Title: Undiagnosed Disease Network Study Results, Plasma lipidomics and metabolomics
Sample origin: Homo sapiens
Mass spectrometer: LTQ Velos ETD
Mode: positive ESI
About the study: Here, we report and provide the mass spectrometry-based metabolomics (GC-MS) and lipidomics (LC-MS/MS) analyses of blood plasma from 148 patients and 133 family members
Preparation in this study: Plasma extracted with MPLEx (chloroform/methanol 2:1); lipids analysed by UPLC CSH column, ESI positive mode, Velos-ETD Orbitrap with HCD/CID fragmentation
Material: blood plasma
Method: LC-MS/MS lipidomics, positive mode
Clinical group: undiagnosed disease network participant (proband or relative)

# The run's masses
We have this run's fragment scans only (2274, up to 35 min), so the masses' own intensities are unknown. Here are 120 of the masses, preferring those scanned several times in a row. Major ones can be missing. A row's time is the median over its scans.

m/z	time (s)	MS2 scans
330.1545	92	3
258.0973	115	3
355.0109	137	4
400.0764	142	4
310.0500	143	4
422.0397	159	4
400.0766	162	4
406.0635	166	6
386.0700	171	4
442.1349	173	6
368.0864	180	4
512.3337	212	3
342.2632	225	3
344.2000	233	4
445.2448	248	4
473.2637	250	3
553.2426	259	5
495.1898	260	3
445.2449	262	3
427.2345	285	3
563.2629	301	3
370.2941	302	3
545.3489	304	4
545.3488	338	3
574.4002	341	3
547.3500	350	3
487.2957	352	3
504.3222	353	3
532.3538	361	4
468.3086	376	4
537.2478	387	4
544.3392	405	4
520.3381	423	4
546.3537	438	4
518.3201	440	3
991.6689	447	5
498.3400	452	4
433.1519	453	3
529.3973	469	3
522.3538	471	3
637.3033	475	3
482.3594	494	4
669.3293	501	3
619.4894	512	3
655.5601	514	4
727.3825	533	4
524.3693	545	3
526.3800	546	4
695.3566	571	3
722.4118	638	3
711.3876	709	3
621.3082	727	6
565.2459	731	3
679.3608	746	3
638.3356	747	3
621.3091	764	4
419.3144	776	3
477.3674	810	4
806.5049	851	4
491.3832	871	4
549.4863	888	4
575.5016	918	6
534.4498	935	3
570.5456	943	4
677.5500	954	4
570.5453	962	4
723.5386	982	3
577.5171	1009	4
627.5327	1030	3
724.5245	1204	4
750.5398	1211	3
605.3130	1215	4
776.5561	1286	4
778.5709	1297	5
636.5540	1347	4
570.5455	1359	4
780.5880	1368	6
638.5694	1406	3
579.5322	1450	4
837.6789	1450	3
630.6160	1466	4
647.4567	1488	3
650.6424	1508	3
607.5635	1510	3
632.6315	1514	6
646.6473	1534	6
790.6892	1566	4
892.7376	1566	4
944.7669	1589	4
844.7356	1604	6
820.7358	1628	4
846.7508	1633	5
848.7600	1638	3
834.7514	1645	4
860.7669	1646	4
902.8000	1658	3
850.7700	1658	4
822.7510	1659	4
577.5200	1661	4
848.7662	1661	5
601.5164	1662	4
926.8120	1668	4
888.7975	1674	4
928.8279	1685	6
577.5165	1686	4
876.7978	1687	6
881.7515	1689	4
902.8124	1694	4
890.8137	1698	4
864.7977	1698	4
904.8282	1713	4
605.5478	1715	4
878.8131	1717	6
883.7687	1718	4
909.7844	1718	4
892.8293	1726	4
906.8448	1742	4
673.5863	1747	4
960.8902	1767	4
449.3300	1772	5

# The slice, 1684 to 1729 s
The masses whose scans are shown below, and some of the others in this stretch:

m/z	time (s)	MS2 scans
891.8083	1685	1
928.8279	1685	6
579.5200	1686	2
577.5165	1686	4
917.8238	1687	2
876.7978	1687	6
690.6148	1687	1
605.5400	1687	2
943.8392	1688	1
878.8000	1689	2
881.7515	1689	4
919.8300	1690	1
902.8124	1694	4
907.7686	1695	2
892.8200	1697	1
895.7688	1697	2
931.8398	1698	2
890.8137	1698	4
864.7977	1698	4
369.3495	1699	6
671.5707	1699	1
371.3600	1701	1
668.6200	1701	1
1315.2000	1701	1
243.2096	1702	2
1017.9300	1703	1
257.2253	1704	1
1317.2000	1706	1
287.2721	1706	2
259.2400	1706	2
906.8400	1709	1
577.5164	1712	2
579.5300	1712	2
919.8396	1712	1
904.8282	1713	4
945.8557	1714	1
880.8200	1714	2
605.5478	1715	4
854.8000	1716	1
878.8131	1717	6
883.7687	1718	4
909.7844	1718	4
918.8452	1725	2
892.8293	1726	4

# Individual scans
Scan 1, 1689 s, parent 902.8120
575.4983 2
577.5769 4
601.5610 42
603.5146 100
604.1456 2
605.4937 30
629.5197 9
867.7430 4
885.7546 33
Ion formula probably C57H108NO6+. Some main peaks are unassigned, so the spectrum may be mixed.

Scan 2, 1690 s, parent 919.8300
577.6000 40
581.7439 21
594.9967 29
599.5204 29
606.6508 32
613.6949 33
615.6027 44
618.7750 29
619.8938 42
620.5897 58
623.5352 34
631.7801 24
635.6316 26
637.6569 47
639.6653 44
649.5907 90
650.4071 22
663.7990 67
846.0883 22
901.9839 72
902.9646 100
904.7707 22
Ion formula probably C57H109N2O6+. What was isolated is the M+2 isotope of that ion.

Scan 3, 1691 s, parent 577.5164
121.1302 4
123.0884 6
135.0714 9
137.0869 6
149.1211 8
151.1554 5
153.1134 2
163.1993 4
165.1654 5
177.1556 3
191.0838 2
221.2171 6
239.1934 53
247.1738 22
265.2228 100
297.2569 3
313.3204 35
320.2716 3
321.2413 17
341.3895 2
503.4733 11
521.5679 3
Ion formula probably C37H69O4+. A better scan would help confirm this.

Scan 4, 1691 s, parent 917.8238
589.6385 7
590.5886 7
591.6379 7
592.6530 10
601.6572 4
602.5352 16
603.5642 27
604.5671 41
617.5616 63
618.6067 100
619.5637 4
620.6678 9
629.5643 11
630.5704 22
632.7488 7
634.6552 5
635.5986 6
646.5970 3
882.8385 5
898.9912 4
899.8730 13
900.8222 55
Ion formula probably C57H109N2O6+. A better scan would help confirm this.
Fragment ions: 589.6385 = C40H81N2+ | 602.5352 = C35H72NO6+ | 603.5642 = C35H75N2O5+ | 604.5671 = C39H74NO3+ | 617.5616 = C39H73N2O3+ | 620.6678 = C42H86NO+ | 630.5704 = C40H74N2O3+• | 900.8222 = C57H108N2O5+•
Candidates for C57H105NO6 [M+NH4]+, with the chance of each: 11% [3-amino-2,3-di(octadec-9-enoyloxy)propyl] octadec-9-enoate, CCCCCCCCC=CCCCCCCCC(=O)OCC(OC(=O)CCCCCCCC=CCCCCCCCC)C(N)OC(=O)CCCCCCCC=CCCCCCCCC | 89% none of these

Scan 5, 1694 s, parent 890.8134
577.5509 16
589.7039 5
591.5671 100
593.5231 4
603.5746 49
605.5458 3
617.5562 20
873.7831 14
Ion formula C56H108NO6+; adduct and structure open. Likely class: Glycerolipids. A better scan would help confirm this.
Fragment ions: 591.5671 = C39H75O3+

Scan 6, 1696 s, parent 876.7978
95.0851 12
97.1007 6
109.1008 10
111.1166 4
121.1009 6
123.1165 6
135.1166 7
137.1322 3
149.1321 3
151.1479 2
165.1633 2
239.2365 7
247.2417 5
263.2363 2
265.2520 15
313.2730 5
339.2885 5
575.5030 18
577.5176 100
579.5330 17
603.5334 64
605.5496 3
Level 3: TG 52:2 | C55H102O6 | [M+NH4]+.
Fragment ions: 95.0851 = C7H11+ | 97.1007 = C7H13+ | 109.1008 = C8H13+ | 121.1009 = C9H13+ | 123.1165 = C9H15+ | 135.1166 = C10H15+ | 239.2365 = C16H31O+ | 247.2417 = C18H31+ | 265.2520 = C18H33O+ | 313.2730 = C19H37O3+ | 339.2885 = C21H39O3+ | 575.5030 = C37H67O4+ | 577.5176 = C37H69O4+ | 579.5330 = C37H71O4+ | 603.5334 = C39H71O4+

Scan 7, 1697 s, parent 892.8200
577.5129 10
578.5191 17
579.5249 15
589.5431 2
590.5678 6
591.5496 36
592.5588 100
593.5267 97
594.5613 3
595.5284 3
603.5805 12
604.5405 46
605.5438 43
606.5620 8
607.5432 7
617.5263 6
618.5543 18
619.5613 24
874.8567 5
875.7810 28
Ion formula probably C56H108NO6+. What was isolated is the M+2 isotope of that ion.

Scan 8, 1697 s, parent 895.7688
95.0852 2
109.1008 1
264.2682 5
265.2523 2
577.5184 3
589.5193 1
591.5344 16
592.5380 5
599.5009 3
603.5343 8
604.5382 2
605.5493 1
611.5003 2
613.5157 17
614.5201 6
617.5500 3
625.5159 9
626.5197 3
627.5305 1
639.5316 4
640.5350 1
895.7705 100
Likely formula C56H104O6 ([M+Na]+, ion C56H104NaO6+). Likely class: Glycerolipids.
Fragment ions: 95.0852 = C7H11+ | 109.1008 = C8H13+ | 265.2523 = C18H33O+ | 577.5184 = C37H69O4+ | 589.5193 = C38H69O4+ | 591.5344 = C38H71O4+ | 603.5343 = C39H71O4+ | 605.5493 = C39H73O4+ | 611.5003 = C38H68NaO4+ | 617.5500 = C40H73O4+ | 625.5159 = C39H70NaO4+ | 627.5305 = C39H72NaO4+ | 639.5316 = C40H72NaO4+ | 895.7705 = precursor

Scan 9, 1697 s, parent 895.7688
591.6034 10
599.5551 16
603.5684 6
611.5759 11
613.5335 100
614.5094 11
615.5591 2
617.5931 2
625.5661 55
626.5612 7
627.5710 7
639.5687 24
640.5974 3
Ion formula C56H104NaO6+; adduct and structure open. A better scan would help confirm this.

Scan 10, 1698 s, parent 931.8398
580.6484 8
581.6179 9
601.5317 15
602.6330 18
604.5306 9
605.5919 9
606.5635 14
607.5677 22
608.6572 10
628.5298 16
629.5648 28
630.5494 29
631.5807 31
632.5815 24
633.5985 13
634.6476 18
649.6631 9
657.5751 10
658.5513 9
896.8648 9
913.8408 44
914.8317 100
Ion formula probably C58H111N2O6+. Another ion of the same compound would help confirm this.

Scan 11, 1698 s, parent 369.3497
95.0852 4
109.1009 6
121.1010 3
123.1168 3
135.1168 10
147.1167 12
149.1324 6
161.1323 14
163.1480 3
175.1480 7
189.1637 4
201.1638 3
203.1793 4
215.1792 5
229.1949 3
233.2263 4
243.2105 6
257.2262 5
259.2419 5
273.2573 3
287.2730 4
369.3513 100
Ion formula C27H45+; adduct and structure open. Likely class: Steroids and steroid derivatives.
Fragment ions: 95.0852 = C7H11+ | 109.1009 = C8H13+ | 121.1010 = C9H13+ | 123.1168 = C9H15+ | 135.1168 = C10H15+ | 147.1167 = C11H15+ | 149.1324 = C11H17+ | 161.1323 = C12H17+ | 163.1480 = C12H19+ | 175.1480 = C13H19+ loss of C14H26 | 189.1637 = C14H21+ loss of C13H24 | 201.1638 = C15H21+ loss of C12H24 | 203.1793 = C15H23+ loss of C12H22 | 215.1792 = C16H23+ loss of C11H22 | 229.1949 = C17H25+ loss of C10H20 | 233.2263 = C17H29+ loss of C10H16 | 243.2105 = C18H27+ loss of C9H18 | 257.2262 = C19H29+ loss of C8H16 | 259.2419 = C19H31+ loss of C8H14 | 273.2573 = C20H33+ loss of C7H12 | 287.2730 = C21H35+ loss of C6H10 | 369.3513 = precursor

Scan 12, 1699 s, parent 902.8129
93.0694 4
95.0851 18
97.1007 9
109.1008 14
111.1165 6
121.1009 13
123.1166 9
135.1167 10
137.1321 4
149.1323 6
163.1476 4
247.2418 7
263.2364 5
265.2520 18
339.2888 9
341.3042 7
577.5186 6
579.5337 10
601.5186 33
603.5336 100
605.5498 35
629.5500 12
[M+NH4]+ of TG 54:3, C57H104O6 (rule-based lipid annotation).
Fragment ions: 93.0694 = C7H9+ | 95.0851 = C7H11+ | 97.1007 = C7H13+ | 109.1008 = C8H13+ | 111.1165 = C8H15+ | 121.1009 = C9H13+ | 123.1166 = C9H15+ | 135.1167 = C10H15+ | 137.1321 = C10H17+ | 149.1323 = C11H17+ | 163.1476 = C12H19+ | 247.2418 = C18H31+ | 263.2364 = C18H31O+ | 265.2520 = C18H33O+ | 339.2888 = C21H39O3+ | 341.3042 = C21H41O3+ | 577.5186 = C37H69O4+ | 579.5337 = C37H71O4+ | 601.5186 = C39H69O4+ | 603.5336 = C39H71O4+ | 605.5498 = C39H73O4+ | 629.5500 = C41H73O4+

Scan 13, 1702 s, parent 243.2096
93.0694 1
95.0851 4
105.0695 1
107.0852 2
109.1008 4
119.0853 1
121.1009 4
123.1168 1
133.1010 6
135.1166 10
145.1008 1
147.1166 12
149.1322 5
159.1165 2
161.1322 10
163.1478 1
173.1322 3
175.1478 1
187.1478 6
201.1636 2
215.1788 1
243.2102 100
Ion formula C18H27+; adduct and structure open.
Fragment ions: 93.0694 = C7H9+ loss of C11H18 | 95.0851 = C7H11+ loss of C11H16 | 105.0695 = C8H9+ loss of C10H18 | 107.0852 = C8H11+ loss of C10H16 | 109.1008 = C8H13+ loss of C10H14 | 119.0853 = C9H11+ loss of C9H16 | 121.1009 = C9H13+ loss of C9H14 | 123.1168 = C9H15+ loss of C9H12 | 133.1010 = C10H13+ loss of C8H14 | 135.1166 = C10H15+ loss of C8H12 | 145.1008 = C11H13+ loss of C7H14 | 147.1166 = C11H15+ loss of C7H12 | 149.1322 = C11H17+ loss of C7H10 | 159.1165 = C12H15+ loss of C6H12 | 161.1322 = C12H17+ loss of C6H10 | 163.1478 = C12H19+ loss of C6H8 | 173.1322 = C13H17+ loss of C5H10 | 175.1478 = C13H19+ loss of C5H8 | 187.1478 = C14H19+ loss of C4H8 | 201.1636 = C15H21+ loss of C3H6 | 215.1788 = C16H23+ loss of C2H4 | 243.2102 = precursor

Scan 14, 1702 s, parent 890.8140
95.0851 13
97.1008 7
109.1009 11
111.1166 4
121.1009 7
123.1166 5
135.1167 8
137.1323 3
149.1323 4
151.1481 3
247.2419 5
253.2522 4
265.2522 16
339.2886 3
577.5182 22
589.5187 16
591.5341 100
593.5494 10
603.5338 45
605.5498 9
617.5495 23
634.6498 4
Appears at about the same time as scan 8, and the two masses fit one molecule, C56H104O6, as [M+Na]+ there and [M+NH4]+ here. Level 3: TG 53:2 | C56H104O6 | [M+NH4]+. Only the total of carbons and double bonds is known.
Fragment ions: 95.0851 = C7H11+ | 97.1008 = C7H13+ | 109.1009 = C8H13+ | 111.1166 = C8H15+ | 121.1009 = C9H13+ | 123.1166 = C9H15+ | 135.1167 = C10H15+ | 247.2419 = C18H31+ | 265.2522 = C18H33O+ | 577.5182 = C37H69O4+ | 589.5187 = C38H69O4+ | 591.5341 = C38H71O4+ | 593.5494 = C38H73O4+ | 603.5338 = C39H71O4+ | 605.5498 = C39H73O4+ | 617.5495 = C40H73O4+

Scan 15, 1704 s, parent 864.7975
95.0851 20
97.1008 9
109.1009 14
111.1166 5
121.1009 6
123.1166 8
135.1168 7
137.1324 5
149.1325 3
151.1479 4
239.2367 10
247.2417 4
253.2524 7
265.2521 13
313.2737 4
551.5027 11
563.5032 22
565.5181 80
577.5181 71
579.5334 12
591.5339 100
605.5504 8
triacylglycerol; TG 51:1; C54H102O6; [M+NH4]+.
Fragment ions: 95.0851 = C7H11+ | 97.1008 = C7H13+ | 109.1009 = C8H13+ | 111.1166 = C8H15+ | 121.1009 = C9H13+ | 123.1166 = C9H15+ | 135.1168 = C10H15+ | 137.1324 = C10H17+ | 239.2367 = C16H31O+ | 247.2417 = C18H31+ | 253.2524 = C17H33O+ | 265.2521 = C18H33O+ | 313.2737 = C19H37O3+ | 551.5027 = C35H67O4+ | 563.5032 = C36H67O4+ | 565.5181 = C36H69O4+ | 577.5181 = C37H69O4+ | 579.5334 = C37H71O4+ | 591.5339 = C38H71O4+ | 605.5504 = C39H73O4+

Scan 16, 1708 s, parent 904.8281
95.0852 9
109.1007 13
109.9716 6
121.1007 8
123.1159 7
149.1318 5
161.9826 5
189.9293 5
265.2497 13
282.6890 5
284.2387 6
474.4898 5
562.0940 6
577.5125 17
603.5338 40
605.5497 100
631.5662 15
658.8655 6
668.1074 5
Level 3: TG 54:2 | C57H106O6 | [M+NH4]+.
Fragment ions: 95.0852 = C7H11+ | 109.1007 = C8H13+ | 121.1007 = C9H13+ | 123.1159 = C9H15+ | 149.1318 = C11H17+ | 603.5338 = C39H71O4+ | 605.5497 = C39H73O4+ | 631.5662 = C41H75O4+

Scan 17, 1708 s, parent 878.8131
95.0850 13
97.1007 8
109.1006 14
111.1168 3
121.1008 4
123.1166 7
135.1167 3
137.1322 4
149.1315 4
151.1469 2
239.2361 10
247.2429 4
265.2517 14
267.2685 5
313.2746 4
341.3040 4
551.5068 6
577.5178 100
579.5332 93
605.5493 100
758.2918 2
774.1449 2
Lipid: TG 52:1 (C55H104O6, [M+NH4]+). Only the total of carbons and double bonds is known.
Fragment ions: 95.0850 = C7H11+ | 97.1007 = C7H13+ | 109.1006 = C8H13+ | 121.1008 = C9H13+ | 123.1166 = C9H15+ | 137.1322 = C10H17+ | 239.2361 = C16H31O+ | 265.2517 = C18H33O+ | 267.2685 = C18H35O+ | 577.5178 = C37H69O4+ | 579.5332 = C37H71O4+ | 605.5493 = C39H73O4+

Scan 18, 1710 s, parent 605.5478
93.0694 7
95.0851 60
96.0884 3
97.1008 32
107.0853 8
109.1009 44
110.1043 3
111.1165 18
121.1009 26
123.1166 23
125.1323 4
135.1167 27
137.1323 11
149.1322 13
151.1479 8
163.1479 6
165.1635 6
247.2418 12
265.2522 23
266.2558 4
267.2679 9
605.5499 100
Ion formula C39H73O4+; adduct and structure open. Likely class: Glycerolipids.
Fragment ions: 93.0694 = C7H9+ | 95.0851 = C7H11+ | 97.1008 = C7H13+ | 107.0853 = C8H11+ | 109.1009 = C8H13+ | 111.1165 = C8H15+ | 121.1009 = C9H13+ | 123.1166 = C9H15+ | 125.1323 = C9H17+ | 135.1167 = C10H15+ | 137.1323 = C10H17+ | 149.1322 = C11H17+ | 151.1479 = C11H19+ | 163.1479 = C12H19+ | 165.1635 = C12H21+ | 247.2418 = C18H31+ | 265.2522 = C18H33O+ | 267.2679 = C18H35O+ | 605.5499 = precursor

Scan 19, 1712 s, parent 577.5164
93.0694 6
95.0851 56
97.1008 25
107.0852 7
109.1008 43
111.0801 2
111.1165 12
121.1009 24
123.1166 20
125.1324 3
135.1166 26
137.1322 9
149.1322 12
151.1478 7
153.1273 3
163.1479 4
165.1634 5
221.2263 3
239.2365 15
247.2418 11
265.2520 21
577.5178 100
Ion formula C37H69O4+; adduct and structure open. Likely class: Glycerolipids.
Fragment ions: 93.0694 = C7H9+ | 95.0851 = C7H11+ | 97.1008 = C7H13+ | 107.0852 = C8H11+ | 109.1008 = C8H13+ | 111.0801 = C7H11O+ | 111.1165 = C8H15+ | 121.1009 = C9H13+ | 123.1166 = C9H15+ | 125.1324 = C9H17+ | 135.1166 = C10H15+ | 137.1322 = C10H17+ | 149.1322 = C11H17+ | 151.1478 = C11H19+ | 153.1273 = C10H17O+ | 163.1479 = C12H19+ | 165.1634 = C12H21+ | 221.2263 = C16H29+ | 239.2365 = C16H31O+ | 247.2418 = C18H31+ | 265.2520 = C18H33O+ | 577.5178 = precursor

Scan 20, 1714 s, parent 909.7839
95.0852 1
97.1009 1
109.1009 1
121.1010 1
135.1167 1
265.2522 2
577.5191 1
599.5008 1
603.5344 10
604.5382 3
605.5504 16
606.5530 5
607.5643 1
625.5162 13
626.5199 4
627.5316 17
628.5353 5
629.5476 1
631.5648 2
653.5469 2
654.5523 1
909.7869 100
Likely formula C57H106O6 ([M+Na]+, ion C57H106NaO6+). Likely class: Glycerolipids.
Fragment ions: 95.0852 = C7H11+ | 97.1009 = C7H13+ | 109.1009 = C8H13+ | 135.1167 = C10H15+ | 265.2522 = C18H33O+ | 577.5191 = C37H69O4+ | 603.5344 = C39H71O4+ | 605.5504 = C39H73O4+ | 625.5162 = C39H70NaO4+ | 653.5469 = C41H74NaO4+ | 909.7869 = precursor

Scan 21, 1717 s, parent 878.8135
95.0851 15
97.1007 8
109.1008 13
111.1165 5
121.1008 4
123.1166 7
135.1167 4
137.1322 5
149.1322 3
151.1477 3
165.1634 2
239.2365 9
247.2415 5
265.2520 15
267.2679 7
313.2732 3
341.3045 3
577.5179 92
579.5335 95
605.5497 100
triacylglycerol; TG 52:1; C55H104O6; [M+NH4]+.
Fragment ions: 95.0851 = C7H11+ | 97.1007 = C7H13+ | 109.1008 = C8H13+ | 111.1165 = C8H15+ | 121.1008 = C9H13+ | 123.1166 = C9H15+ | 135.1167 = C10H15+ | 137.1322 = C10H17+ | 239.2365 = C16H31O+ | 247.2415 = C18H31+ | 265.2520 = C18H33O+ | 267.2679 = C18H35O+ | 577.5179 = C37H69O4+ | 579.5335 = C37H71O4+ | 605.5497 = C39H73O4+

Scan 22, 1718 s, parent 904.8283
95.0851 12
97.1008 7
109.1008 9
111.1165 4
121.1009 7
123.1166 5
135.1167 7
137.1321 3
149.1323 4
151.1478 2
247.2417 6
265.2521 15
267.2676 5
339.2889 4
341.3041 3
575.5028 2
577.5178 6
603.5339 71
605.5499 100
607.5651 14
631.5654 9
Level 3: TG 54:2 | C57H106O6 | [M+NH4]+.
Fragment ions: 95.0851 = C7H11+ | 97.1008 = C7H13+ | 109.1008 = C8H13+ | 121.1009 = C9H13+ | 123.1166 = C9H15+ | 135.1167 = C10H15+ | 247.2417 = C18H31+ | 265.2521 = C18H33O+ | 267.2676 = C18H35O+ | 577.5178 = C37H69O4+ | 603.5339 = C39H71O4+ | 605.5499 = C39H73O4+ | 607.5651 = C39H75O4+ | 631.5654 = C41H75O4+

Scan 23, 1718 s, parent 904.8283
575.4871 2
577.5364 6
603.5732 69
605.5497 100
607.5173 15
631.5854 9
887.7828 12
Ion formula probably C57H110NO6+.
Fragment ions: 605.5497 = C39H73O4+ | 607.5173 = C37H69NO5+• | 631.5854 = C38H79O6+

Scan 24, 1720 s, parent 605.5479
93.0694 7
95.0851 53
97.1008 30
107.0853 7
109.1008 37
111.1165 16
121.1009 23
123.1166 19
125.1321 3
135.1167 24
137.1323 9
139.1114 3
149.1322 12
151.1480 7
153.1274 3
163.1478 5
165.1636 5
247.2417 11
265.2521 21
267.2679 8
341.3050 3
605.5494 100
Ion formula C39H73O4+; adduct and structure open. Likely class: Glycerolipids.
Fragment ions: 93.0694 = C7H9+ | 95.0851 = C7H11+ | 97.1008 = C7H13+ | 107.0853 = C8H11+ | 109.1008 = C8H13+ | 111.1165 = C8H15+ | 121.1009 = C9H13+ | 123.1166 = C9H15+ | 125.1321 = C9H17+ | 135.1167 = C10H15+ | 137.1323 = C10H17+ | 139.1114 = C9H15O+ | 149.1322 = C11H17+ | 151.1480 = C11H19+ | 153.1274 = C10H17O+ | 163.1478 = C12H19+ | 165.1636 = C12H21+ | 247.2417 = C18H31+ | 265.2521 = C18H33O+ | 267.2679 = C18H35O+ | 341.3050 = C21H41O3+ | 605.5494 = precursor

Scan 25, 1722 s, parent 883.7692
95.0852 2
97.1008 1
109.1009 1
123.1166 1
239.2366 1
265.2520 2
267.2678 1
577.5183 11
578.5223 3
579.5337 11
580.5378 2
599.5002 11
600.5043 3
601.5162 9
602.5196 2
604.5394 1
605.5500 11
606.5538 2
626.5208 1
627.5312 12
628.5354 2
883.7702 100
This mass peaks at the same time as that of scan 17, and together they fit one molecule, C55H104O6, as [M+NH4]+ there and [M+Na]+ here. The ion is then C55H104NaO6+.
Fragment ions: 95.0852 = C7H11+ | 97.1008 = C7H13+ | 109.1009 = C8H13+ | 123.1166 = C9H15+ | 239.2366 = C16H31O+ | 265.2520 = C18H33O+ | 267.2678 = C18H35O+ | 577.5183 = C37H69O4+ | 579.5337 = C37H71O4+ | 599.5002 = C37H68NaO4+ | 605.5500 = C39H73O4+ | 627.5312 = C39H72NaO4+ | 883.7702 = precursor

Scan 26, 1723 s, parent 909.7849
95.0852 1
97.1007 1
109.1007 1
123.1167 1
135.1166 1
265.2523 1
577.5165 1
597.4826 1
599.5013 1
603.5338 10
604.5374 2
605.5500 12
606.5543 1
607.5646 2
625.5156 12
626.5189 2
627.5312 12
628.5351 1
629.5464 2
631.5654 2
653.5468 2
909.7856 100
Likely formula C57H106O6 ([M+Na]+, ion C57H106NaO6+).
Fragment ions: 95.0852 = C7H11+ | 97.1007 = C7H13+ | 109.1007 = C8H13+ | 123.1167 = C9H15+ | 135.1166 = C10H15+ | 265.2523 = C18H33O+ | 597.4826 = C37H66NaO4+ | 603.5338 = C39H71O4+ | 605.5500 = C39H73O4+ | 625.5156 = C39H70NaO4+ | 631.5654 = C41H75O4+ | 653.5468 = C41H74NaO4+ | 909.7856 = precursor

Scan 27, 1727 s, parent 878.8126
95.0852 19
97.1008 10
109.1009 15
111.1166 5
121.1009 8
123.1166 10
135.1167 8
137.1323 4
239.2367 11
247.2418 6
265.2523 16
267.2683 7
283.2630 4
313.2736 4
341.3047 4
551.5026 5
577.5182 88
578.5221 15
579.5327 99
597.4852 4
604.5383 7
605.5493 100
[M+NH4]+ of TG 52:1, C55H104O6 (rule-based lipid annotation).
Fragment ions: 95.0852 = C7H11+ | 97.1008 = C7H13+ | 109.1009 = C8H13+ | 111.1166 = C8H15+ | 121.1009 = C9H13+ | 123.1166 = C9H15+ | 135.1167 = C10H15+ | 137.1323 = C10H17+ | 239.2367 = C16H31O+ | 247.2418 = C18H31+ | 265.2523 = C18H33O+ | 267.2683 = C18H35O+ | 313.2736 = C19H37O3+ | 341.3047 = C21H41O3+ | 551.5026 = C35H67O4+ | 577.5182 = C37H69O4+ | 579.5327 = C37H71O4+ | 605.5493 = C39H73O4+

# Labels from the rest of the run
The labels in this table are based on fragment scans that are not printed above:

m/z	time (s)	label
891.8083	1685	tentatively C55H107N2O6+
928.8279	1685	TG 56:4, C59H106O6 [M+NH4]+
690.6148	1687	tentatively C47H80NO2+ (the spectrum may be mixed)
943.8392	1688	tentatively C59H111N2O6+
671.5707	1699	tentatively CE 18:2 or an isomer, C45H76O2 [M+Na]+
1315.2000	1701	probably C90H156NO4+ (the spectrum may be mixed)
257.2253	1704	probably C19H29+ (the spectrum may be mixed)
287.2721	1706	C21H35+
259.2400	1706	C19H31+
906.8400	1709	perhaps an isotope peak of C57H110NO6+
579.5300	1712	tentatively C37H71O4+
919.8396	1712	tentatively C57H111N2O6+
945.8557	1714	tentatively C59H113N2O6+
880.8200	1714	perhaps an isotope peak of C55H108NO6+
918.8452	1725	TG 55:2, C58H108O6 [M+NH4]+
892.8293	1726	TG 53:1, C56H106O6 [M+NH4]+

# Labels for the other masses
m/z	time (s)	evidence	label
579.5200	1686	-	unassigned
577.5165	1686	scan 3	tentatively C37H69O4+
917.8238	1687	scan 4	tentatively C57H109N2O6+
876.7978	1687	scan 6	TG 52:2, C55H102O6 [M+NH4]+
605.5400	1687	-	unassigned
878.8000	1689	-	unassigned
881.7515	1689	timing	probably [M+Na]+ of the molecule that gives 876.7978 (TG 52:2)
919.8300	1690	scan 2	perhaps an isotope peak of C57H109N2O6+
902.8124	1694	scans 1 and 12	TG 54:3, C57H104O6 [M+NH4]+
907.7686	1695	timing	probably [M+Na]+ of the molecule that gives 902.8124 (TG 54:3)
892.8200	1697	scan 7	perhaps an isotope peak of C56H108NO6+
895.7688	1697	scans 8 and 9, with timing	probably [M+Na]+ of the molecule that gives 890.8137 (TG 53:2)
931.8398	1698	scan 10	tentatively C58H111N2O6+
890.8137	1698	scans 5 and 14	TG 53:2, C56H104O6 [M+NH4]+
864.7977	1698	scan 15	TG 51:1, C54H102O6 [M+NH4]+
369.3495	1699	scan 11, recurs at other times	C27H45+ (perhaps background, or a peak's tail)
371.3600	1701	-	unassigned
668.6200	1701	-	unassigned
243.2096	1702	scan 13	C18H27+
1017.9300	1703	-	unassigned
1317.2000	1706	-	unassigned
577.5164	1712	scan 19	C37H69O4+
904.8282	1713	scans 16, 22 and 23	TG 54:2, C57H106O6 [M+NH4]+
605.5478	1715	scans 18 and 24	C39H73O4+
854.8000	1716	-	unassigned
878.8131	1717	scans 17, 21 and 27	TG 52:1, C55H104O6 [M+NH4]+
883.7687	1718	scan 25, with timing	probably [M+Na]+ of the molecule that gives 878.8131 (TG 52:1)
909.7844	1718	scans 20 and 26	probably C57H106O6 [M+Na]+

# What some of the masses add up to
- At 1687 s, 2 masses probably come from one molecule, TG 52:2 (C55H102O6): 876.7978 [M+NH4]+ and 881.7515 [M+Na]+.
- At 1694 s, 2 masses probably come from one molecule, TG 54:3 (C57H104O6): 902.8124 [M+NH4]+ and 907.7686 [M+Na]+.
- At 1698 s, 2 masses probably come from one molecule, TG 53:2 (C56H104O6): 890.8137 [M+NH4]+ and 895.7688 [M+Na]+.
- At 1717 s, 2 masses probably come from one molecule, TG 52:1 (C55H104O6): 878.8131 [M+NH4]+ and 883.7687 [M+Na]+.